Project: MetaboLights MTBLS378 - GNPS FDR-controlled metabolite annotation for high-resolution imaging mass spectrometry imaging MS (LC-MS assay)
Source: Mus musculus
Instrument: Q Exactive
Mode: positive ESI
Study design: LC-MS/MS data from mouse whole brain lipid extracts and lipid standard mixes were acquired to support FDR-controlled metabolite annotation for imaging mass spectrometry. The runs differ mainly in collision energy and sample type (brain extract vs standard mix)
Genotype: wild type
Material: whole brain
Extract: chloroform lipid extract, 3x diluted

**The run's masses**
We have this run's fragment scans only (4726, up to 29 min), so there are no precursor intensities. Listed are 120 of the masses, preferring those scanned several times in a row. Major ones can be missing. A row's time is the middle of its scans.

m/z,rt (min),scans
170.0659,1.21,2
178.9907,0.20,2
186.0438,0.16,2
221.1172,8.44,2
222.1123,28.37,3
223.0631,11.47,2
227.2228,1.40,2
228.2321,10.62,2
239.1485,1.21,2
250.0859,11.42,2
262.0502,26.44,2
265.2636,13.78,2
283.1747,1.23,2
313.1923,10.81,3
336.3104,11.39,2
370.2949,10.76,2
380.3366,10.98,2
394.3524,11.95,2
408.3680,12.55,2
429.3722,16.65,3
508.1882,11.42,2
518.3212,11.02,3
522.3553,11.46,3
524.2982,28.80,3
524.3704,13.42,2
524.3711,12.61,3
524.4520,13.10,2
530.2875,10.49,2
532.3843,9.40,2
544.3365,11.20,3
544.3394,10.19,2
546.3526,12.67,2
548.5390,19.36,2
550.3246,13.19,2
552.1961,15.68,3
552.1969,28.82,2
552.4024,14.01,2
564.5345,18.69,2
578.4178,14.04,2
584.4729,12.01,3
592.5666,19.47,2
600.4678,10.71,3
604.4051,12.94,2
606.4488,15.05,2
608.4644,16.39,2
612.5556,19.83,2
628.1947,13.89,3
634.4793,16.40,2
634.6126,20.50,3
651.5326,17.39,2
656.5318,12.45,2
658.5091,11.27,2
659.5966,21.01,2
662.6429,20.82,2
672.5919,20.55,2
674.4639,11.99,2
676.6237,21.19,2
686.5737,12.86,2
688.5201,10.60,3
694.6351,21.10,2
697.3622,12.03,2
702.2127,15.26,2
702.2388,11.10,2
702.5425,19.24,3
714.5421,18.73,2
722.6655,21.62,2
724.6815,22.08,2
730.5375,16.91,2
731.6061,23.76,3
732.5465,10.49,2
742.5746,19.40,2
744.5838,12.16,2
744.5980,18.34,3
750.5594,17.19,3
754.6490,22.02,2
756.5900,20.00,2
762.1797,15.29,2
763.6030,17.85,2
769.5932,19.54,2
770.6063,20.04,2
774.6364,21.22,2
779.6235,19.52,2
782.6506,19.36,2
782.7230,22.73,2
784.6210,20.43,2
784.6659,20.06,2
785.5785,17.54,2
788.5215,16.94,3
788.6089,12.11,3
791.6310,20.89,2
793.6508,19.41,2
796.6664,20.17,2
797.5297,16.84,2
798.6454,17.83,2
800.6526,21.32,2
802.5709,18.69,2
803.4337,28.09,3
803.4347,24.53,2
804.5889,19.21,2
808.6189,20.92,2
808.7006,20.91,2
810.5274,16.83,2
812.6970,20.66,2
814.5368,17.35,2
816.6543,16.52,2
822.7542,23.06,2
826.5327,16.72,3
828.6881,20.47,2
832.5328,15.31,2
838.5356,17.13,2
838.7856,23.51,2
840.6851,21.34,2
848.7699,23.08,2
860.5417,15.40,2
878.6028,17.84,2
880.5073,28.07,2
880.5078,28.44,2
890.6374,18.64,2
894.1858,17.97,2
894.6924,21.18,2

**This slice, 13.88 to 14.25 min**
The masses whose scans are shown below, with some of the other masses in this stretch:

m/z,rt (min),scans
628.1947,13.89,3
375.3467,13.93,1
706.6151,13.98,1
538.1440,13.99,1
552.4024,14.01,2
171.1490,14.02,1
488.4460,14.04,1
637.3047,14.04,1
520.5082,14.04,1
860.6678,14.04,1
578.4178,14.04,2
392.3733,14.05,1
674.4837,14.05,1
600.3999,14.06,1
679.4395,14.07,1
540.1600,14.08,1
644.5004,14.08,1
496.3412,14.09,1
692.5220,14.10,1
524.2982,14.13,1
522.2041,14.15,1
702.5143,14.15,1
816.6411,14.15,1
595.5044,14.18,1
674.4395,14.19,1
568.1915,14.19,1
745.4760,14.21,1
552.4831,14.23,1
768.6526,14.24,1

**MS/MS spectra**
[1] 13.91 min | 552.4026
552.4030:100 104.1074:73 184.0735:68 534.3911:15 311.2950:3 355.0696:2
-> [M+H]+ of LPC 20:0, C28H58NO7P (rule-based lipid annotation).
Peak formulas, by exact mass: 104.1074: C5H14NO+ | 311.2950: C20H39O2+ | 534.3911: C28H57NO6P+ | 552.4030: C28H59NO7P+ (precursor)

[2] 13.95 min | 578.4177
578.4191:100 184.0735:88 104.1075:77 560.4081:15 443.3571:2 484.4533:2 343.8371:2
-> Fragments are those of a lysophosphatidylcholine. Mass fits LPC 22:1, C30H60NO7P, as [M+H]+.
Peak formulas, by exact mass: 104.1075: C5H14NO+ | 560.4081: C30H59NO6P+ | 578.4191: C30H61NO7P+ (precursor)

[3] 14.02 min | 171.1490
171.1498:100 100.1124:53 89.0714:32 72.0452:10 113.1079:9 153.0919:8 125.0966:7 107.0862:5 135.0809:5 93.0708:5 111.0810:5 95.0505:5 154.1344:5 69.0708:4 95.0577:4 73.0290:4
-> Likely formula C9H18N2O ([M+H]+, ion C9H19N2O+).
Peak formulas, by exact mass: 69.0708: C5H9+ | 72.0452: C3H6NO+ | 89.0714: C3H9N2O+ | 93.0708: C7H9+ | 100.1124: C6H14N+ | 107.0862: C8H11+ | 111.0810: C7H11O+ | 113.1079: C6H13N2+ | 125.0966: C8H13O+ | 171.1498: C9H19N2O+ (precursor)

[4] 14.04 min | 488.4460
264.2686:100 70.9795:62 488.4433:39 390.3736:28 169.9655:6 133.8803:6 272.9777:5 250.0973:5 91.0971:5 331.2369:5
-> [M+H-H2O]+ of Cer 18:1;O2/14:2, C32H59NO3 (rule-based lipid annotation).
Peak formulas, by exact mass: 264.2686: C18H34N+ | 390.3736: C26H48NO+ | 488.4433: C32H58NO2+ (precursor)

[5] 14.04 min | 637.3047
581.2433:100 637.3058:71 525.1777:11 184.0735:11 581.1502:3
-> Best ion formula, uncertain: C33H51O8P2+. This ion alone may not settle the call.
Peak formulas, by exact mass: 581.2433: C29H43O8P2+ | 637.3058: C33H51O8P2+ (precursor)

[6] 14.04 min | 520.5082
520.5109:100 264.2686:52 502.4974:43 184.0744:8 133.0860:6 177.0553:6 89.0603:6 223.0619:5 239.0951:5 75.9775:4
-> Level 3: Cer 18:1;O2/16:0 | C34H67NO3 | [M+H-H2O]+.
Peak formulas, by exact mass: 264.2686: C18H34N+ | 502.4974: C34H64NO+ | 520.5109: C34H66NO2+ (precursor)

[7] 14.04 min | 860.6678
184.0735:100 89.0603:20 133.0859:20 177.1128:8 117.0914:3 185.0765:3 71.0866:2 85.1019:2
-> Fragments with one fitting formula: 133.0859 C6H13O3+, 89.0603 C4H9O2+.

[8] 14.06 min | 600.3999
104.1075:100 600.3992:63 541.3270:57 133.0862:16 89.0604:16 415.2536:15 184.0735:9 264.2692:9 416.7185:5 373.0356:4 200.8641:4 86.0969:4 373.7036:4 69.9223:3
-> Elutes with scan 2, and together they fit one molecule, C30H60NO7P, as [M+H]+ there and [M+Na]+ here. That would make the ion C30H60NNaO7P+.
Peak formulas, by exact mass: 86.0969: C5H12N+ | 104.1075: C5H14NO+ | 264.2692: C18H34N+ | 541.3270: C27H51NaO7P+ | 600.3992: C30H60NNaO7P+ (precursor)

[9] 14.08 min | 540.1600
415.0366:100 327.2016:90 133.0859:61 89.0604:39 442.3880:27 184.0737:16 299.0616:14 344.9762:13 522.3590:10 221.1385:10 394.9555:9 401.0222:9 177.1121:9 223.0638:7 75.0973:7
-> Fragments with one fitting formula: 133.0859 C6H13O3+, 89.0604 C4H9O2+.

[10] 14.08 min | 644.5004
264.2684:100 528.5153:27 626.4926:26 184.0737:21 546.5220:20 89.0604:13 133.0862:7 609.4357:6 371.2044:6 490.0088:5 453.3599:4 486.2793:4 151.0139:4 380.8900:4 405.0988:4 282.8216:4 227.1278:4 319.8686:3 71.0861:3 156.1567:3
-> Likely formula C36H70NO6P ([M+H]+, ion C36H71NO6P+). Likely class: Sphingolipids.
Peak formulas, by exact mass: 264.2684: C18H34N+ | 546.5220: C36H68NO2+ | 626.4926: C36H69NO5P+

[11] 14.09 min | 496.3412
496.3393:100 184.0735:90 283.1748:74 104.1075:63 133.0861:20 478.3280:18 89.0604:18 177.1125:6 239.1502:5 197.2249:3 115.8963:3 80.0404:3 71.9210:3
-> Level 3: LPC 16:0 | C24H50NO7P | [M+H]+.
Peak formulas, by exact mass: 104.1075: C5H14NO+ | 478.3280: C24H49NO6P+ | 496.3393: C24H51NO7P+ (precursor)

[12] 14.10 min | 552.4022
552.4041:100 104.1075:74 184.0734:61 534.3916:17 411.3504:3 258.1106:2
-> Fragments are those of a lysophosphatidylcholine. Mass fits LPC 20:0, C28H58NO7P, as [M+H]+.
Peak formulas, by exact mass: 104.1075: C5H14NO+ | 534.3916: C28H57NO6P+ | 552.4041: C28H59NO7P+ (precursor)

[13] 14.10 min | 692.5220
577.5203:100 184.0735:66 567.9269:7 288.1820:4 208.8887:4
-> phosphatidylcholine; PC 29:0; C37H74NO8P; [M+H]+.

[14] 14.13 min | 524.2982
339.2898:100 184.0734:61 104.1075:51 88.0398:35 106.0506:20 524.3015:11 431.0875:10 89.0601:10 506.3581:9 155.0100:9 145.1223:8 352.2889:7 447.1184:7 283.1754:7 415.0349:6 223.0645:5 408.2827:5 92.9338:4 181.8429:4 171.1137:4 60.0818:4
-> Likely formula C24H46NO9P ([M+H]+, ion C24H47NO9P+).
Peak formulas, by exact mass: 88.0398: C3H6NO2+ | 89.0601: C4H9O2+ | 104.1075: C5H14NO+ | 106.0506: C3H8NO3+ | 145.1223: C8H17O2+ | 155.0100: C3H8O5P+ | 339.2898: C21H39O3+ | 524.3015: C24H47NO9P+ (precursor)

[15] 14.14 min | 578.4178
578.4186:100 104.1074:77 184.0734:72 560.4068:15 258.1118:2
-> LPC 22:1, C30H60NO7P, [M+H]+; lysophosphatidylcholine by its class-specific fragments.
Peak formulas, by exact mass: 104.1074: C5H14NO+ | 560.4068: C30H59NO6P+ | 578.4186: C30H61NO7P+ (precursor)

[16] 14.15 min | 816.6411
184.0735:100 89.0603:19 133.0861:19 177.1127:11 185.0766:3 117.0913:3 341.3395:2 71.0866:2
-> Fragments with one fitting formula: 133.0861 C6H13O3+, 89.0603 C4H9O2+.

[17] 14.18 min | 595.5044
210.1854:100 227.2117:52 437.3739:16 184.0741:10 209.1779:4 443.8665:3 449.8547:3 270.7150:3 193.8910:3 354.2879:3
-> Ranked ion formulas (unconfirmed): C35H67N2O5+, score 0.45.

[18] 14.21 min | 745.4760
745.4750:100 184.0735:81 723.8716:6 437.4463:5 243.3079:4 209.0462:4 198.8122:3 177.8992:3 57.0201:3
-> Tentatively the lipid PS 32:4 (C38H66NO10P, [M+NH4]+).
Peak formulas, by exact mass: 437.4463: C28H57N2O+ | 745.4750: C38H70N2O10P+ (precursor)

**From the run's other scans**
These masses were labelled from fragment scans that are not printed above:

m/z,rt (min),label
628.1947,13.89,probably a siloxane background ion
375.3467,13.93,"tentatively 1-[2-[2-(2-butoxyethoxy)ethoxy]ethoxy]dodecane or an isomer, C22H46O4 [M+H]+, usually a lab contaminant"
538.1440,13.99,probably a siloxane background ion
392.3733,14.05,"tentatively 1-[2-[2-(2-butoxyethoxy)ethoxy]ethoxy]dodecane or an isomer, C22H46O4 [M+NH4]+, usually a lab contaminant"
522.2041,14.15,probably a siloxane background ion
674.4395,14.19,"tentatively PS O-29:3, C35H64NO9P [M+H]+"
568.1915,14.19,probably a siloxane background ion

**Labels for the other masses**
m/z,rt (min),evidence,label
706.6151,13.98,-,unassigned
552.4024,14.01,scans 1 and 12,"LPC 20:0, C28H58NO7P [M+H]+"
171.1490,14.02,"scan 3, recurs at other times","probably C9H18N2O [M+H]+ (perhaps background, or a peak's tail)"
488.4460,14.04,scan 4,"Cer 18:1;O2/14:2, C32H59NO3 [M+H-H2O]+"
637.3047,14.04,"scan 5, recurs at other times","tentatively C33H51O8P2+ (perhaps background, or a peak's tail)"
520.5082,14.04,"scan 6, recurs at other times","Cer 18:1;O2/16:0, C34H67NO3 [M+H-H2O]+ (perhaps background, or a peak's tail)"
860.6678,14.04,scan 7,unassigned
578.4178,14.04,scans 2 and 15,"LPC 22:1, C30H60NO7P [M+H]+"
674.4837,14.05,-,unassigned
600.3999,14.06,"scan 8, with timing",probably [M+Na]+ of the molecule that gives 578.4178 (LPC 22:1)
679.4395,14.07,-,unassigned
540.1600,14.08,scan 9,unassigned
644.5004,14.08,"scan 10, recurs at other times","probably C36H70NO6P [M+H]+ (perhaps background, or a peak's tail)"
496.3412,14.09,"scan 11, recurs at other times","LPC 16:0, C24H50NO7P [M+H]+ (perhaps background, or a peak's tail)"
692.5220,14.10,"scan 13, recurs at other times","PC 29:0, C37H74NO8P [M+H]+ (perhaps background, or a peak's tail)"
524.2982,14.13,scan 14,probably C24H46NO9P [M+H]+
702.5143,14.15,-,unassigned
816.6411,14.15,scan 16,unassigned
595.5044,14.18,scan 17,unassigned
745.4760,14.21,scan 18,"tentatively PS 32:4, C38H66NO10P [M+NH4]+"
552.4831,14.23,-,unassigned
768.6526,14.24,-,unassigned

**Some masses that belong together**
- At 14.04 min, 2 masses probably come from one molecule, LPC 22:1 (C30H60NO7P): 578.4178 [M+H]+ and 600.3999 [M+Na]+.